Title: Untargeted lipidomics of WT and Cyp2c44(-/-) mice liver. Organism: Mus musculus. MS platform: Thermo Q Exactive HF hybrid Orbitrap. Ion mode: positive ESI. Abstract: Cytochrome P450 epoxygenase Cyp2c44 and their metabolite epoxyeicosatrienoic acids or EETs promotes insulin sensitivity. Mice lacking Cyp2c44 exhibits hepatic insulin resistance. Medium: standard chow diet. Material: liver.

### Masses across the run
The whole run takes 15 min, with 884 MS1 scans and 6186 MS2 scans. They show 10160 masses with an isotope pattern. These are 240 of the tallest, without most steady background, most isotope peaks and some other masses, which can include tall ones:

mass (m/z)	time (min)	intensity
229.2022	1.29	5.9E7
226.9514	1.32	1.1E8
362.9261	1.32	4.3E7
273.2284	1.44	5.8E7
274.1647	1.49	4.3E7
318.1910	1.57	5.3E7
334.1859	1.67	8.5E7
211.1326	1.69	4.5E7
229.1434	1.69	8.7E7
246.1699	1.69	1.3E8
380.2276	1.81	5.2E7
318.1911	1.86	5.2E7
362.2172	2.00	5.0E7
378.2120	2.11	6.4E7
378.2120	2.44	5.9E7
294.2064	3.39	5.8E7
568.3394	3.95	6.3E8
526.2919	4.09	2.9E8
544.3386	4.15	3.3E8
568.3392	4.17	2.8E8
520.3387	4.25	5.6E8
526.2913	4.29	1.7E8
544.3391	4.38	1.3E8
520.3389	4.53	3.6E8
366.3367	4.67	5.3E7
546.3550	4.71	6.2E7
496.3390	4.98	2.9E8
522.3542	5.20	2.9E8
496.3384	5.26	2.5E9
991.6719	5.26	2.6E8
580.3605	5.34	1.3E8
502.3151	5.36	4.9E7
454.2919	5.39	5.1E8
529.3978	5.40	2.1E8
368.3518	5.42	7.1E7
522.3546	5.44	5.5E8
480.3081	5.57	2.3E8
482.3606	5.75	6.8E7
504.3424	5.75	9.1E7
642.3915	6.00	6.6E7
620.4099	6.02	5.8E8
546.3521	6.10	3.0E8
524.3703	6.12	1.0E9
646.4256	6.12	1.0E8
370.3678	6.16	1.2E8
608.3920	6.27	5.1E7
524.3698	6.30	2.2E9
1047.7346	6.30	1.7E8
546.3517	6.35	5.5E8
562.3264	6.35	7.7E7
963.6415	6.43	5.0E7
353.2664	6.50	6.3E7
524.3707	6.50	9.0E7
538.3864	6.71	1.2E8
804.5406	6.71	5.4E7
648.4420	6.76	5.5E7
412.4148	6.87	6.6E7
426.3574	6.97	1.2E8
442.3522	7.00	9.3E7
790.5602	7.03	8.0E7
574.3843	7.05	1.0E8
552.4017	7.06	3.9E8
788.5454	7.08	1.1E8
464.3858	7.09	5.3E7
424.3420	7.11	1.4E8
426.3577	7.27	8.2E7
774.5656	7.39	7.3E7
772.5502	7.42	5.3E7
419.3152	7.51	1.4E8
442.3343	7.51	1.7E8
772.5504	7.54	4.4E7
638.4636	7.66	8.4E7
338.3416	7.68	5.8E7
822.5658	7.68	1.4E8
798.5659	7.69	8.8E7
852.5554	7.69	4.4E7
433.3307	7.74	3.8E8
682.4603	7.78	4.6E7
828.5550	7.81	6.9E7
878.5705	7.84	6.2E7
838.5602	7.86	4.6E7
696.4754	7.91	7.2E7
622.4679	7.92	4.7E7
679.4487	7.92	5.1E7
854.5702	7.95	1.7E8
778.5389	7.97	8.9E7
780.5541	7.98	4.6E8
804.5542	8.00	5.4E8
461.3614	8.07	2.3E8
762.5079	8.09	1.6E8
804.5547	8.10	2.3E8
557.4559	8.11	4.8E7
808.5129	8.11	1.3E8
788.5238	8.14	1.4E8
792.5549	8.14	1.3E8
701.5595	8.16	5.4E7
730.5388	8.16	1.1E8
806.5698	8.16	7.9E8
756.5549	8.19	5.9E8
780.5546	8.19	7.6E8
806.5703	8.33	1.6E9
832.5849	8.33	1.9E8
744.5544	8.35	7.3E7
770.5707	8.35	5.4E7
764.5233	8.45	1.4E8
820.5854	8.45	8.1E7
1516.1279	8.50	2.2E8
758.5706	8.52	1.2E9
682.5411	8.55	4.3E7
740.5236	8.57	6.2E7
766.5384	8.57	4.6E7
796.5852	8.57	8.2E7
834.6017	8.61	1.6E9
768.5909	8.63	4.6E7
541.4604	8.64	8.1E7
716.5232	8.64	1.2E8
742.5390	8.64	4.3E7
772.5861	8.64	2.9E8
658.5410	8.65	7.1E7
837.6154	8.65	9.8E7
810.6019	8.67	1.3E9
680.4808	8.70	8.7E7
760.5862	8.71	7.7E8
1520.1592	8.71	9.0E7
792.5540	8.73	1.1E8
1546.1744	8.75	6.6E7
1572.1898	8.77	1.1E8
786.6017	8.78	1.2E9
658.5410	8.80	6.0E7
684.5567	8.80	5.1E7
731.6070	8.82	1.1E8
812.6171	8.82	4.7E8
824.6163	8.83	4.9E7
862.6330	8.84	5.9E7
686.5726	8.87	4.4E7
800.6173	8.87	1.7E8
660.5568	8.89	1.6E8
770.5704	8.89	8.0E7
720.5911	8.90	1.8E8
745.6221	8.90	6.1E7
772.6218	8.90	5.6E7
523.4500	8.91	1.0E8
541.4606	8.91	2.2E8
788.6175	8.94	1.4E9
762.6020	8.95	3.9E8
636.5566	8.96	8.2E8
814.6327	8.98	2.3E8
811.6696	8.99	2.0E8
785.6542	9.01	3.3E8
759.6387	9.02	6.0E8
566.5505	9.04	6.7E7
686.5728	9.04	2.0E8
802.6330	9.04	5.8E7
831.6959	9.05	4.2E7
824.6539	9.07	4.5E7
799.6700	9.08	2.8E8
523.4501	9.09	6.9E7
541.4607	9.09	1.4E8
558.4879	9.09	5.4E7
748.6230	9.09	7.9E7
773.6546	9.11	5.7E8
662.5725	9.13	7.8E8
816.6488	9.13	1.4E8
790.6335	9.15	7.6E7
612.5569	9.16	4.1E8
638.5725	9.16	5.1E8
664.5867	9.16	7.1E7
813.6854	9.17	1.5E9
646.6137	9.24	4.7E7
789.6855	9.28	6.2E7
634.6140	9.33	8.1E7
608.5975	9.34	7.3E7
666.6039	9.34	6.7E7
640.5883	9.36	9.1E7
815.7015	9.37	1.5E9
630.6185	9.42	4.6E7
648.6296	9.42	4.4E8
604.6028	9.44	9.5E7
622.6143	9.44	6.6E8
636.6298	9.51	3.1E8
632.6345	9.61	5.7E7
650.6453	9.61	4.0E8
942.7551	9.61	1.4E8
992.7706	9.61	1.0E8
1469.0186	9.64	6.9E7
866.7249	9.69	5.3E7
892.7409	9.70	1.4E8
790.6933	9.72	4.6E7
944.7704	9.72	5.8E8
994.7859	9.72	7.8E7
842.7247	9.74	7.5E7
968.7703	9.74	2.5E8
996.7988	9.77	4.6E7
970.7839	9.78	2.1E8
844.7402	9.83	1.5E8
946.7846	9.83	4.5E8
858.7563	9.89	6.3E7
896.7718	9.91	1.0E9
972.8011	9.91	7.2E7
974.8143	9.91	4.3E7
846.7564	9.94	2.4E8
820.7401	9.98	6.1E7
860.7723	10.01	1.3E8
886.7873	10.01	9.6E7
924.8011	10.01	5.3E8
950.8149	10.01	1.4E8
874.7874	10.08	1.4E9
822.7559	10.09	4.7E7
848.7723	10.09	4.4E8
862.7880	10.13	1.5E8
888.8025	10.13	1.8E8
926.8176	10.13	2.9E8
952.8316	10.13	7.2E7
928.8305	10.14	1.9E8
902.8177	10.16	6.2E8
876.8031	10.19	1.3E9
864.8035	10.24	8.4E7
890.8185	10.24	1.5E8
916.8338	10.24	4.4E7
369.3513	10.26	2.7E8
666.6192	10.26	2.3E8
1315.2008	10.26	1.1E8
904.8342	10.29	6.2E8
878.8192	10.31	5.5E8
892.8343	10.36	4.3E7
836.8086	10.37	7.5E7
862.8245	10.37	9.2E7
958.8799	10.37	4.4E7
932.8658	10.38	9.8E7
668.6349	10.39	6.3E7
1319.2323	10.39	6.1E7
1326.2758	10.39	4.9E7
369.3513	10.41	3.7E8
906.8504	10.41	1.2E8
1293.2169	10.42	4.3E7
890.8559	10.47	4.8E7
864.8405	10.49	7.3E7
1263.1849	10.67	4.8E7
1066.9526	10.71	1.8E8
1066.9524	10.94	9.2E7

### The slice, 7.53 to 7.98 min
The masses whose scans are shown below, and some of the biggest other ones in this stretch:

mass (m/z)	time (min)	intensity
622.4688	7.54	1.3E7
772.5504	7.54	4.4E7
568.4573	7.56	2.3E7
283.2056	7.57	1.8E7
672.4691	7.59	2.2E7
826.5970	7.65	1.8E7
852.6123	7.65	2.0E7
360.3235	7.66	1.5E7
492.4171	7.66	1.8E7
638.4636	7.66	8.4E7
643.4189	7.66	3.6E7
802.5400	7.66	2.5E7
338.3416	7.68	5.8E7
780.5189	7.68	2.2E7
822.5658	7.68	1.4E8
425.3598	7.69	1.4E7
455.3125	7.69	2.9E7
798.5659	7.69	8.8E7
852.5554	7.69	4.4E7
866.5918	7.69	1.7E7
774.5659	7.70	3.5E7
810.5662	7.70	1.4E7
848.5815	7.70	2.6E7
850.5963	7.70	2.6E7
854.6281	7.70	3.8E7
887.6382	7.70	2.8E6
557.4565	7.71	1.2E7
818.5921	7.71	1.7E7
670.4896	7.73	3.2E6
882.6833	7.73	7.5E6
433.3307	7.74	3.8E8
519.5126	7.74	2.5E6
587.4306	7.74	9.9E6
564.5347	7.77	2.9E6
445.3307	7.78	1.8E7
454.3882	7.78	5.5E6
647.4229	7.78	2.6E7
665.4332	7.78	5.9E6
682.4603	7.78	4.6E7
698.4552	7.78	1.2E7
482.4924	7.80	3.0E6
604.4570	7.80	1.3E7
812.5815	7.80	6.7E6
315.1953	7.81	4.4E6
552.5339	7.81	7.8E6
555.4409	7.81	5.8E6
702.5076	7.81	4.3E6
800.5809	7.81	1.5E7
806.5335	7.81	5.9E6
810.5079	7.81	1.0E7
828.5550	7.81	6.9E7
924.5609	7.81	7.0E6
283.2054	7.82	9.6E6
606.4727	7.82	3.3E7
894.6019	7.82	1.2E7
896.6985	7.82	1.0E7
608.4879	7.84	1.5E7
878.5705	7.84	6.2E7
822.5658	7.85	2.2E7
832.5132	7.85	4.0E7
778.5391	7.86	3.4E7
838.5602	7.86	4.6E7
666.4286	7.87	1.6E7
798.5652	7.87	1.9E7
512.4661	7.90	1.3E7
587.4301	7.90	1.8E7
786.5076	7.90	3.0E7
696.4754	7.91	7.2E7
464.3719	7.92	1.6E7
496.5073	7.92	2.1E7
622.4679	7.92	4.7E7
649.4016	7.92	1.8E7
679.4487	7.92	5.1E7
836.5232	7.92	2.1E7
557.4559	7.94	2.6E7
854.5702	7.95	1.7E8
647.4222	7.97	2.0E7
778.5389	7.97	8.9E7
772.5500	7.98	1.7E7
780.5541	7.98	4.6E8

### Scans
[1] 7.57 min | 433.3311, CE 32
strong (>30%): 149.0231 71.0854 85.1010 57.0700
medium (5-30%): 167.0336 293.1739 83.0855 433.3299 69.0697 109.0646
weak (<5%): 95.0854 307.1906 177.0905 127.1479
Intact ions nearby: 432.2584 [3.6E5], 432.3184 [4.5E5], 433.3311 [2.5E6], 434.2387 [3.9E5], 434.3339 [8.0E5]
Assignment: Likely formula C27H44O4 ([M+H]+, ion C27H45O4+).
Annotated peaks: 57.0700 C4H9+ | 69.0697 C5H9+ | 71.0854 C5H11+ | 83.0855 C6H11+ | 85.1010 C6H13+ | 95.0854 C7H11+ | 109.0646 C7H9O+ | 127.1479 C9H19+ | 149.0231 C8H5O3+ | 167.0336 C8H7O4+ | 177.0905 C11H13O2+ | 293.1739 C17H25O4+ (loss of C10H20) | 307.1906 C18H27O4+ (loss of C9H18) | 433.3299 precursor
Ranked candidates for C27H44O4 [M+H]+: 14% CC(C)CCCCCCCOC(=O)c1ccccc1C(=O)OCCCCCCC(C)C | 9% 2-O-decyl 1-O-nonyl benzene-1,2-dicarboxylate, CCCCCCCCCCOC(=O)c1ccccc1C(=O)OCCCCCCCCC | 77% none of these

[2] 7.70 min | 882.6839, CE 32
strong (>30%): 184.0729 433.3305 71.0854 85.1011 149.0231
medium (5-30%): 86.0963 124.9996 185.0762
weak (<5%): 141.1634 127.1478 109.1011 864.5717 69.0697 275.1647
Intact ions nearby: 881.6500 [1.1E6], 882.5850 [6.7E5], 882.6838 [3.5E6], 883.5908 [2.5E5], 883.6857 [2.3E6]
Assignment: Comes out with scan 1, and the two masses fit one molecule, C27H44O4, as [M+H]+ there and [2M+NH4]+ here. Without that clue: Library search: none. No formula scored well. By mass alone: 86.0963 C5H12N+, 85.1011 C6H13+, 71.0854 C5H11+.

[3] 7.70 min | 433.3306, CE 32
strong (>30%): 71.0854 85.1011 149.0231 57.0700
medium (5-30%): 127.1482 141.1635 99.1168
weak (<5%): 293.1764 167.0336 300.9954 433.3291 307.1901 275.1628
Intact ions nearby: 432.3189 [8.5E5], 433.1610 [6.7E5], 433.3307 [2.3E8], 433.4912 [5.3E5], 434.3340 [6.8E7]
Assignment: The ion is C27H45O4+. Likely class: Benzene and substituted derivatives.
Annotated peaks: 57.0700 C4H9+ | 71.0854 C5H11+ | 85.1011 C6H13+ | 99.1168 C7H15+ | 127.1482 C9H19+ | 141.1635 C10H21+ | 149.0231 C8H5O3+ | 433.3291 precursor

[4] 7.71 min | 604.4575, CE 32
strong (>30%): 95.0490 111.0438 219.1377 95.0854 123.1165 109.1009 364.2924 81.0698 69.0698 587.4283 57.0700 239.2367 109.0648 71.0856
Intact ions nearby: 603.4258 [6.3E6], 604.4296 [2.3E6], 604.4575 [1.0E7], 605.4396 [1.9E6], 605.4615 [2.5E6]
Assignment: The ion is C36H62NO6+.
Annotated peaks: 57.0700 C4H9+ | 69.0698 C5H9+ | 71.0856 C5H11+ | 81.0698 C6H9+ | 95.0490 C6H7O+ | 95.0854 C7H11+ | 109.0648 C7H9O+ | 109.1009 C8H13+ | 111.0438 C6H7O2+ | 219.1377 C14H19O2+ | 239.2367 C16H31O+ | 587.4283 C36H59O6+ (loss of NH3)

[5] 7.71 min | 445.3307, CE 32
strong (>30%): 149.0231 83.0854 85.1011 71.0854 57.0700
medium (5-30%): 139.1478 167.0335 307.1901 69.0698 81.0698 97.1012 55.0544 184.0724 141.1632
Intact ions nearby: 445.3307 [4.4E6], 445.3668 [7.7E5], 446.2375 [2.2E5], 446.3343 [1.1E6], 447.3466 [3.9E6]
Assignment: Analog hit: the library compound | CC(CC(=O)OCC(C)(C)C)C1CCC2C3C(O)CC4CC(=O)CCC4(C)C3CCC12C | [M+H]+ | delta -2.0157 | -H2. Likely C28H44O4, observed as [M+H]+. The formula is firmer than the structure.
Annotated peaks: 55.0544 C4H7+ | 57.0700 C4H9+ | 69.0698 C5H9+ | 71.0854 C5H11+ | 83.0854 C6H11+ | 85.1011 C6H13+ | 97.1012 C7H13+ | 139.1478 C10H19+ | 141.1632 C10H21+ | 149.0231 C8H5O3+ | 167.0335 C8H7O4+ | 307.1901 C18H27O4+ (loss of C10H18)

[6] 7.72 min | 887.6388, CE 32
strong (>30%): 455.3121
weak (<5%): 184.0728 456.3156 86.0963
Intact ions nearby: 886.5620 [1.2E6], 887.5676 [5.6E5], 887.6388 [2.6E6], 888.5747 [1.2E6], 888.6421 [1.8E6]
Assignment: Comes out with scan 1, and the two masses fit one molecule, C27H44O4, as [M+H]+ there and [2M+Na]+ here. Tentatively 2-O-(8-methylnonyl) 1-O-nonyl benzene-1,2-dicarboxylate, CCCCCCCCCOC(=O)c1ccccc1C(=O)OCCCCCCCC(C)C or a related isomer (C27H44O4, [2M+Na]+). Likely class: Benzene and substituted derivatives. This ion alone may not settle the call.

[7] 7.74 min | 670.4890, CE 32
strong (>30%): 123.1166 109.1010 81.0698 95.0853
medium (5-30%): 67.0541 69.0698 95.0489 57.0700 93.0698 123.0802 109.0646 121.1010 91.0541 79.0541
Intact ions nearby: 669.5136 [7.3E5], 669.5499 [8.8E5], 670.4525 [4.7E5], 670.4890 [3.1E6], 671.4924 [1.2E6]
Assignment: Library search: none. Candidate ion formulas, none certain: C37H68NO9+, score 0.57. Under C37H68NO9+: assigned product ions: 109.1010 C8H13+, 109.0646 C7H9O+, 95.0853 C7H11+, 95.0489 C6H7O+, 93.0698 C7H9+, 91.0541 C7H7+, 81.0698 C6H9+, 79.0541 C6H7+, 69.0698 C5H9+, 67.0541 C5H7+, 57.0700 C4H9+.

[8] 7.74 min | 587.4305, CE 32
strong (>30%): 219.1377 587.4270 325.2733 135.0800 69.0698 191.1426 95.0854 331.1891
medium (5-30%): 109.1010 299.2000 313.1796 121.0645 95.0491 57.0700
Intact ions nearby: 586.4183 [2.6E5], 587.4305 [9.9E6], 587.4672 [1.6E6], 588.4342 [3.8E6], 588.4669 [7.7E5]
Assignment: Ion formula probably C36H59O6+.
Annotated peaks: 57.0700 C4H9+ | 69.0698 C5H9+ | 95.0491 C6H7O+ | 95.0854 C7H11+ | 109.1010 C8H13+ | 121.0645 C8H9O+ | 135.0800 C9H11O+ | 191.1426 C13H19O+ | 219.1377 C14H19O2+ | 299.2000 C20H27O2+ | 313.1796 C20H25O3+ | 325.2733 C20H37O3+ | 331.1891 C20H27O4+ | 587.4270 precursor

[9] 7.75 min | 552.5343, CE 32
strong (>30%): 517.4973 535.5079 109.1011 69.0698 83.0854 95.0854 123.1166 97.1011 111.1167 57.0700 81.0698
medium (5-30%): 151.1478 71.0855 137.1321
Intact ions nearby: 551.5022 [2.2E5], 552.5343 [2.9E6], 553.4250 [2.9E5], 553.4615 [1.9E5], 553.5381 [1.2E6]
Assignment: Ion formula probably C35H70NO3+.
Annotated peaks: 57.0700 C4H9+ | 69.0698 C5H9+ | 71.0855 C5H11+ | 81.0698 C6H9+ | 83.0854 C6H11+ | 95.0854 C7H11+ | 97.1011 C7H13+ | 109.1011 C8H13+ | 111.1167 C8H15+ | 137.1321 C10H17+ | 151.1478 C11H19+ | 517.4973 C35H65O2+ (loss of H2O + NH3) | 535.5079 C35H67O3+ (loss of NH3)

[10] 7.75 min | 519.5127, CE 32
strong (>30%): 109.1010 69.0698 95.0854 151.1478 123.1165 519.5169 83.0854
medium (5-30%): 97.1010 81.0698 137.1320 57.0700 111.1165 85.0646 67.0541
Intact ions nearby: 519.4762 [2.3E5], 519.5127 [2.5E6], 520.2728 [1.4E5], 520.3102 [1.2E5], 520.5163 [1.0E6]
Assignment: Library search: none. Candidate ion formulas, none certain: C35H67O2+, score 0.77. Under C35H67O2+: assigned product ions: 151.1478 C11H19+, 137.1320 C10H17+, 111.1165 C8H15+, 109.1010 C8H13+, 97.1010 C7H13+, 95.0854 C7H11+, 85.0646 C5H9O+, 83.0854 C6H11+, 81.0698 C6H9+, 69.0698 C5H9+, 67.0541 C5H7+, 57.0700 C4H9+.

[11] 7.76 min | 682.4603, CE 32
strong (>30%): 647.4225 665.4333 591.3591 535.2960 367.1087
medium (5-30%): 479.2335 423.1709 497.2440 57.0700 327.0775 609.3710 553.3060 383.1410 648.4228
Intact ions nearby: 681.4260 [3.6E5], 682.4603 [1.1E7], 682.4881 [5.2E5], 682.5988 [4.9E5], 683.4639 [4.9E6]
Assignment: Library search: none. No formula scored well. Mass differences fit NH3 to 665.4333, H2O + NH3 to 647.4225. By mass alone: 57.0700 C4H9+.

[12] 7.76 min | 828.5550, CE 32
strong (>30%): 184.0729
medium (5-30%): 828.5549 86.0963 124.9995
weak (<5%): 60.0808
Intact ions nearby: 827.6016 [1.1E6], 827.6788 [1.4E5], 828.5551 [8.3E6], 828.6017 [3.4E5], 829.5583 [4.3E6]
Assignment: Level 3: PC 40:9 | C48H78NO8P | [M+H]+.
Annotated peaks: 60.0808 C3H10N+ | 86.0963 C5H12N+ | 124.9995 C2H6O4P+ | 184.0729 C5H15NO4P+ | 828.5549 precursor

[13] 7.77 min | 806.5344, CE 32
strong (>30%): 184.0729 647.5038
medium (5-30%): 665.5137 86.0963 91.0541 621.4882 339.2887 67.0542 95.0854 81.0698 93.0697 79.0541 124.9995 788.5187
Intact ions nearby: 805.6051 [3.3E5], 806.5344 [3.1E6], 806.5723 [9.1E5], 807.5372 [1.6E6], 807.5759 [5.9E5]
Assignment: The ion is C45H77NO9P+. Likely class: Glycerophospholipids.
Annotated peaks: 67.0542 C5H7+ | 79.0541 C6H7+ | 81.0698 C6H9+ | 86.0963 C5H12N+ | 91.0541 C7H7+ | 93.0697 C7H9+ | 95.0854 C7H11+ | 124.9995 C2H6O4P+ | 184.0729 C5H15NO4P+ | 339.2887 C21H39O3+ | 665.5137 C43H69O5+ (loss of C2H8NO4P) | 788.5187 C45H75NO8P+ (loss of H2O)

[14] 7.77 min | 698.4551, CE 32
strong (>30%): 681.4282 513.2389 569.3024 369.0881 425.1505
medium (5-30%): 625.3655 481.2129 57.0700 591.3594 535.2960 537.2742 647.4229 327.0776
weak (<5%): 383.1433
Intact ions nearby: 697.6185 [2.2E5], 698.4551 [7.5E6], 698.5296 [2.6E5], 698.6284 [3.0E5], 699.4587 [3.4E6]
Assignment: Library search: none. No formula scored well. Mass differences fit NH3 to 681.4282. By mass alone: 57.0700 C4H9+.

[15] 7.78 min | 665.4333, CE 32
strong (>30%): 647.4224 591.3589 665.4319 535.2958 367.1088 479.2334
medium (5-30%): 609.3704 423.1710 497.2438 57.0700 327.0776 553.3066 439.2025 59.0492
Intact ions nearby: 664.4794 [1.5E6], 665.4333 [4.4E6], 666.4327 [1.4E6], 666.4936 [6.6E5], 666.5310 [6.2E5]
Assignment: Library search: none. Candidate ion formulas, none certain: C41H62O5P+, score 0.16; C31H61N4O11+, score 0.14. Mass differences fit H2O to 647.4224, C4H8 to 609.3704. By mass alone: 59.0492 C3H7O+, 57.0700 C4H9+.

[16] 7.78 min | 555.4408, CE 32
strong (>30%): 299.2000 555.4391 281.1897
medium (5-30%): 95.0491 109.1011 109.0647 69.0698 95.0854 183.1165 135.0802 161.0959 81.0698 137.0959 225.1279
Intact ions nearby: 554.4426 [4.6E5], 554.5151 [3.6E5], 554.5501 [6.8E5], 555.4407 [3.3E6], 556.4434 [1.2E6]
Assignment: The ion is C36H59O4+.
Annotated peaks: 69.0698 C5H9+ | 81.0698 C6H9+ | 95.0491 C6H7O+ | 95.0854 C7H11+ | 109.0647 C7H9O+ | 109.1011 C8H13+ | 135.0802 C9H11O+ | 137.0959 C9H13O+ | 161.0959 C11H13O+ | 183.1165 C14H15+ | 225.1279 C16H17O+ | 281.1897 C20H25O+ | 299.2000 C20H27O2+ | 555.4391 precursor

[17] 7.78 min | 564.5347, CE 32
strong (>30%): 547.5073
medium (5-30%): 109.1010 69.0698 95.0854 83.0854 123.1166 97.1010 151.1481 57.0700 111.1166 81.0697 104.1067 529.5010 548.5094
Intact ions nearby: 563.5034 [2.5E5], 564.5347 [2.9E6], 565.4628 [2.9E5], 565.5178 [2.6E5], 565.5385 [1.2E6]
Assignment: The ion is C36H70NO3+.
Annotated peaks: 57.0700 C4H9+ | 69.0698 C5H9+ | 81.0697 C6H9+ | 83.0854 C6H11+ | 95.0854 C7H11+ | 97.1010 C7H13+ | 109.1010 C8H13+ | 111.1166 C8H15+ | 151.1481 C11H19+ | 547.5073 C36H67O3+ (loss of NH3)

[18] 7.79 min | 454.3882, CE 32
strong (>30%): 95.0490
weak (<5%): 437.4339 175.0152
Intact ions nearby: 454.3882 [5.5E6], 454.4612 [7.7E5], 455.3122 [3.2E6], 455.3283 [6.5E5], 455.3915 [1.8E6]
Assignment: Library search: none. Candidate ion formulas, none certain: C27H52NO4+, score 0.65.

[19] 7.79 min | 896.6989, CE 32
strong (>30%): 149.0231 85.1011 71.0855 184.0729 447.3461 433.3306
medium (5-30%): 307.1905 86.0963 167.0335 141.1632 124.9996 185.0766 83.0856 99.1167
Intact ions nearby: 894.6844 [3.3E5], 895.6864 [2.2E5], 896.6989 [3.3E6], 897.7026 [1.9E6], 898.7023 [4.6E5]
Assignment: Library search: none. No formula scored well. By mass alone: 141.1632 C10H21+, 99.1167 C7H15+, 86.0963 C5H12N+, 85.1011 C6H13+, 83.0856 C6H11+, 71.0855 C5H11+.

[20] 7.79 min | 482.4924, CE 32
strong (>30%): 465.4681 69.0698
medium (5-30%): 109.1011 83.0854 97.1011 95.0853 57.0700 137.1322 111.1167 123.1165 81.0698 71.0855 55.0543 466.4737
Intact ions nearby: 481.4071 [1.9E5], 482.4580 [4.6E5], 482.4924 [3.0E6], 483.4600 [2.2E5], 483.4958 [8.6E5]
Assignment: Level 4: C31H64NO2+.
Annotated peaks: 55.0543 C4H7+ | 57.0700 C4H9+ | 69.0698 C5H9+ | 71.0855 C5H11+ | 81.0698 C6H9+ | 83.0854 C6H11+ | 95.0853 C7H11+ | 97.1011 C7H13+ | 109.1011 C8H13+ | 111.1167 C8H15+ | 137.1322 C10H17+ | 465.4681 C31H61O2+ (loss of NH3)

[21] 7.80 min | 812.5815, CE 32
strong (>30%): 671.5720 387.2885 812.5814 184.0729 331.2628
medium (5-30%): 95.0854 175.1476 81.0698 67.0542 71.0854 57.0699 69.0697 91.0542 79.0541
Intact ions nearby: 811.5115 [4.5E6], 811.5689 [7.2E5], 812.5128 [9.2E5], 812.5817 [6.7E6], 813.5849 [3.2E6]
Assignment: Likely the lipid PE 40:4;O (C45H82NO9P, [M+H]+).
Annotated peaks: 57.0699 C4H9+ | 67.0542 C5H7+ | 69.0697 C5H9+ | 71.0854 C5H11+ | 79.0541 C6H7+ | 81.0698 C6H9+ | 91.0542 C7H7+ | 95.0854 C7H11+ | 175.1476 C13H19+ | 184.0729 C5H15NO4P+ | 331.2628 C22H35O2+ | 387.2885 C25H39O3+ | 671.5720 C40H80O5P+ (loss of C5H3NO4) | 812.5814 precursor

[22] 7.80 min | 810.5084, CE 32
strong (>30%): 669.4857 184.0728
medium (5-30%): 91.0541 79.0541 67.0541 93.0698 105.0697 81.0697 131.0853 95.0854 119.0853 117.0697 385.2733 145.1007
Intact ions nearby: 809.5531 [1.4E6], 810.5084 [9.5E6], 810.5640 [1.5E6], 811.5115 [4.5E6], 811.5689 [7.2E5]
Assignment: The ion is C47H73NO8P+. Likely class: Glycerophospholipids.
Annotated peaks: 67.0541 C5H7+ | 79.0541 C6H7+ | 81.0697 C6H9+ | 91.0541 C7H7+ | 93.0698 C7H9+ | 95.0854 C7H11+ | 105.0697 C8H9+ | 117.0697 C9H9+ | 119.0853 C9H11+ | 131.0853 C10H11+ | 145.1007 C11H13+ | 184.0728 C5H15NO4P+ | 385.2733 C25H37O3+ | 669.4857 C45H65O4+ (loss of C2H8NO4P)

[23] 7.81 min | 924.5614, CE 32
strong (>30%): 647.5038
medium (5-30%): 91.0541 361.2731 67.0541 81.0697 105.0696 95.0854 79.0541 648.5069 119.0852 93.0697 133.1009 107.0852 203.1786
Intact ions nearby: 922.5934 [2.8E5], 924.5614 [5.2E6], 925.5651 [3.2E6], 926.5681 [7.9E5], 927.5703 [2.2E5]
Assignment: Ion formula probably C47H84NNaO13P+. This ion alone may not settle the call.
Annotated peaks: 67.0541 C5H7+ | 79.0541 C6H7+ | 81.0697 C6H9+ | 91.0541 C7H7+ | 93.0697 C7H9+ | 95.0854 C7H11+ | 105.0696 C8H9+ | 107.0852 C8H11+ | 119.0852 C9H11+ | 133.1009 C10H13+ | 203.1786 C15H23+

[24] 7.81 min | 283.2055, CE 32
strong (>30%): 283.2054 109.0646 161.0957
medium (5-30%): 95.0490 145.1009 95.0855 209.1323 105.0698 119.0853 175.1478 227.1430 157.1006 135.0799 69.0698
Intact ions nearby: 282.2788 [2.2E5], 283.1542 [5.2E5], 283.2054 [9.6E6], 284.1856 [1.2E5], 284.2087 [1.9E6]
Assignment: The ion is C20H27O+.
Annotated peaks: 69.0698 C5H9+ | 95.0490 C6H7O+ (loss of C14H20) | 95.0855 C7H11+ (loss of C13H16O) | 105.0698 C8H9+ (loss of C12H18O) | 109.0646 C7H9O+ (loss of C13H18) | 119.0853 C9H11+ (loss of C11H16O) | 135.0799 C9H11O+ (loss of C11H16) | 145.1009 C11H13+ (loss of C9H14O) | 157.1006 C12H13+ (loss of C8H14O) | 161.0957 C11H13O+ (loss of C9H14) | 175.1478 C13H19+ (loss of C7H8O) | 209.1323 C16H17+ (loss of C4H10O) | 227.1430 C16H19O+ (loss of C4H8) | 283.2054 precursor
Ranked candidates: 28% 3,4-didehydroretinal, CC(C=CC=C(C)C=CC1=C(C)C=CCC1(C)C)=CC=O as [M+H]+ | 14% 4-hydroxyretinal, CC(C=CC=C(C)C=CC1=C(C)C(O)CCC1(C)C)=CC=O as [M+H-H2O]+ | 58% none of these

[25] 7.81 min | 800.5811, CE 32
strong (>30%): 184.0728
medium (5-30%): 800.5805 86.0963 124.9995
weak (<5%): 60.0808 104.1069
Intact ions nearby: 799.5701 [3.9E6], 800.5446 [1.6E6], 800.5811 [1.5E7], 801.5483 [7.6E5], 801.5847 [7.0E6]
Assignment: Ion formula probably C44H83NO9P+. Likely class: Glycerophospholipids.
Annotated peaks: 60.0808 C3H10N+ | 86.0963 C5H12N+ | 124.9995 C2H6O4P+ | 184.0728 C5H15NO4P+ | 800.5805 precursor

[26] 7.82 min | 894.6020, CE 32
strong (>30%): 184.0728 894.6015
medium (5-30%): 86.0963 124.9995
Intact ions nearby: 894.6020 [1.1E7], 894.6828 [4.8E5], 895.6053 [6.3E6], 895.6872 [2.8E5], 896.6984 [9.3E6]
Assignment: Precursor ion composition C53H85NO8P+; no structure assigned.
Annotated peaks: 86.0963 C5H12N+ | 124.9995 C2H6O4P+ | 184.0728 C5H15NO4P+ | 894.6015 precursor

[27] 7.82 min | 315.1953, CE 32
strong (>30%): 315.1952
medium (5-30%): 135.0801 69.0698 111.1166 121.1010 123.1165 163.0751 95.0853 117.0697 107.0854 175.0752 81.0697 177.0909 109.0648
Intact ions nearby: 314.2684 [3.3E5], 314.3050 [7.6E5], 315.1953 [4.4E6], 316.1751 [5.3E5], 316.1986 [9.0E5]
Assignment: The ion is C20H27O3+.
Annotated peaks: 69.0698 C5H9+ | 81.0697 C6H9+ | 95.0853 C7H11+ | 107.0854 C8H11+ | 109.0648 C7H9O+ | 111.1166 C8H15+ | 117.0697 C9H9+ (loss of C11H18O3) | 135.0801 C9H11O+ (loss of C11H16O2) | 163.0751 C10H11O2+ (loss of C10H16O) | 175.0752 C11H11O2+ (loss of C9H16O) | 177.0909 C11H13O2+ (loss of C9H14O) | 315.1952 precursor

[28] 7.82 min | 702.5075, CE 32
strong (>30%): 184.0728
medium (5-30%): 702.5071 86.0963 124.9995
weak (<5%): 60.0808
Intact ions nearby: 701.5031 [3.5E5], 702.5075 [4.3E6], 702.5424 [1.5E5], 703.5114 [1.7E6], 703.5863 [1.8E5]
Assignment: [M+H]+ of PC 30:2, C38H72NO8P (rule-based lipid annotation). Sum composition; the individual chains are not resolved.
Annotated peaks: 60.0808 C3H10N+ | 86.0963 C5H12N+ | 124.9995 C2H6O4P+ | 184.0728 C5H15NO4P+ | 702.5071 precursor

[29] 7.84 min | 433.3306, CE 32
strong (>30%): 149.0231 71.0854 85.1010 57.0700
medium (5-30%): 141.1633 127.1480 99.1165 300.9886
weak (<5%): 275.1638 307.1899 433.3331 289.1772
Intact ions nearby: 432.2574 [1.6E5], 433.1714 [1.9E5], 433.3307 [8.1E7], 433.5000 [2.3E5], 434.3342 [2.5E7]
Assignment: The ion is C27H45O4+. Likely class: Benzene and substituted derivatives.
Annotated peaks: 57.0700 C4H9+ | 71.0854 C5H11+ | 85.1010 C6H13+ | 99.1165 C7H15+ | 127.1480 C9H19+ | 141.1633 C10H21+ | 149.0231 C8H5O3+ | 433.3331 precursor

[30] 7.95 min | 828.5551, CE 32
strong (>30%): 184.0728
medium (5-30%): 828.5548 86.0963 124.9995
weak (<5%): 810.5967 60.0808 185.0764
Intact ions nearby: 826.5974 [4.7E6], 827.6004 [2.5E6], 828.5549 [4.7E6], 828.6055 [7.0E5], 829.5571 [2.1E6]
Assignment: Fragments are those of a phosphatidylcholine. Mass fits PC 40:9, C48H78NO8P, as [M+H]+. Only the total of carbons and double bonds is known.
Annotated peaks: 60.0808 C3H10N+ | 86.0963 C5H12N+ | 124.9995 C2H6O4P+ | 184.0728 C5H15NO4P+ | 828.5548 precursor

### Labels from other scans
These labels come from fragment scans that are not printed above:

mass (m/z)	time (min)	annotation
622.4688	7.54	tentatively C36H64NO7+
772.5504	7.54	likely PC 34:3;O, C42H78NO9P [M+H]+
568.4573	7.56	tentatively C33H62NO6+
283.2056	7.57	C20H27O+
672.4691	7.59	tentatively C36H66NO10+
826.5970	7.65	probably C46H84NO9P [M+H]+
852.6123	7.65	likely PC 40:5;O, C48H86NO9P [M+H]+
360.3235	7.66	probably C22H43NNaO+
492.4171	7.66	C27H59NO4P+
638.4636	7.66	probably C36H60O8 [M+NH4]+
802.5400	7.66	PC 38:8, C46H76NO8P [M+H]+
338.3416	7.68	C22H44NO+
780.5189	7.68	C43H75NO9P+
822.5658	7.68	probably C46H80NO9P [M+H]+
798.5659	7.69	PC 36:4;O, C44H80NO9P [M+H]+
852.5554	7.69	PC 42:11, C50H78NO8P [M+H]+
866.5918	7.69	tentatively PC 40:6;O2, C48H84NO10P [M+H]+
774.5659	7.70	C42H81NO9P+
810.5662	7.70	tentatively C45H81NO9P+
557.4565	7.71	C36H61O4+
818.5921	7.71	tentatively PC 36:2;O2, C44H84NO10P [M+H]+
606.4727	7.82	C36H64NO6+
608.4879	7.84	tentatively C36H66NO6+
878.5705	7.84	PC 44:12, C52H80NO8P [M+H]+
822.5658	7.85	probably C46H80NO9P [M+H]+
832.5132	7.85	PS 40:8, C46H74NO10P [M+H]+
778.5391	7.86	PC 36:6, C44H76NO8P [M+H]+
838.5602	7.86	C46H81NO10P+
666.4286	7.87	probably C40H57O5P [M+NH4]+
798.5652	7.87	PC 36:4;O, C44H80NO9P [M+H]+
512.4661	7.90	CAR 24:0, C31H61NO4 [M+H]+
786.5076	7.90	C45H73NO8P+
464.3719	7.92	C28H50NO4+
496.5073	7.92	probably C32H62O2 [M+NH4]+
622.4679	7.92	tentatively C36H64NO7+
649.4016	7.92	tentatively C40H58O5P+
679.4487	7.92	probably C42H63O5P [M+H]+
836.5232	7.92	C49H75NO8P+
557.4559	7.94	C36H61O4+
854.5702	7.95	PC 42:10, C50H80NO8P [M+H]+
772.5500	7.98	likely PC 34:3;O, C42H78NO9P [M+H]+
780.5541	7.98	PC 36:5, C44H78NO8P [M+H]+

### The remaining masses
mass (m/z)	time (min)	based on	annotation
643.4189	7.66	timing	probably [M+Na]+ of the molecule that gives 638.4636 (C36H60O8)
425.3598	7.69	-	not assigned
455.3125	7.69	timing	probably [M+Na]+ of the molecule that gives 887.6382 (C27H44O4), usually a lab contaminant
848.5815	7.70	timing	probably [M+H-H2O]+ of the molecule that gives 866.5918 (tentatively PC 40:6;O2)
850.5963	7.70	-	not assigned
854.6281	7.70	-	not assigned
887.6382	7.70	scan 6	tentatively 2-O-(8-methylnonyl) 1-O-nonyl benzene-1,2-dicarboxylate or an isomer, C27H44O4 [2M+Na]+, usually a lab contaminant
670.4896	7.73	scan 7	not assigned
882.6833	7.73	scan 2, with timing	probably [2M+NH4]+ of the molecule that gives 887.6382 (C27H44O4), usually a lab contaminant
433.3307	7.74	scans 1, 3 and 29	probably C27H44O4 [M+H]+
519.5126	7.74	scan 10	not assigned
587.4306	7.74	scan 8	tentatively C36H59O6+
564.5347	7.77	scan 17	C36H70NO3+
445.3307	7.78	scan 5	probably C28H44O4 [M+H]+
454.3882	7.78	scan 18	not assigned
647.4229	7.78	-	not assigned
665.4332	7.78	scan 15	not assigned
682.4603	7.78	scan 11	not assigned
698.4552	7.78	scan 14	not assigned
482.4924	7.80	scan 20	C31H64NO2+
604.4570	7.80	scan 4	C36H62NO6+
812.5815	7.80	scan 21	likely PE 40:4;O, C45H82NO9P [M+H]+
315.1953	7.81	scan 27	C20H27O3+
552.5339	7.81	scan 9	tentatively C35H70NO3+
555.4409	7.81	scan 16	C36H59O4+
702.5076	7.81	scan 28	PC 30:2, C38H72NO8P [M+H]+
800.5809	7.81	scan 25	tentatively C44H83NO9P+
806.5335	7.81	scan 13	C45H77NO9P+
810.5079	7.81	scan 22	C47H73NO8P+
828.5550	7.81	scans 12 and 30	PC 40:9, C48H78NO8P [M+H]+
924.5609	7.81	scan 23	tentatively C47H84NNaO13P+
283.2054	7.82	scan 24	C20H27O+
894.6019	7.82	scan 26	C53H85NO8P+
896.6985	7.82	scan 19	not assigned
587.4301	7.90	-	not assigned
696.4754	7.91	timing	probably [M+NH4]+ of the molecule that gives 679.4487 (C42H63O5P)
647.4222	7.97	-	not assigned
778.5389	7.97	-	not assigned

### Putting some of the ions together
- At 7.66 min, 2 masses probably come from one molecule, C36H60O8: 638.4636 [M+NH4]+ and 643.4189 [M+Na]+.
- At 7.69 min, 2 masses probably come from one molecule, tentatively PC 40:6;O2 (C48H84NO10P): 866.5918 [M+H]+ and 848.5815 [M+H-H2O]+.
- At 7.70 min, 3 masses probably come from one molecule, tentatively 2-O-(8-methylnonyl) 1-O-nonyl benzene-1,2-dicarboxylate or an isomer (C27H44O4), usually a lab contaminant: 887.6382 [2M+Na]+, 455.3125 [M+Na]+ and 882.6833 [2M+NH4]+.
- At 7.92 min, 2 masses probably come from one molecule, C42H63O5P: 679.4487 [M+H]+ and 696.4754 [M+NH4]+.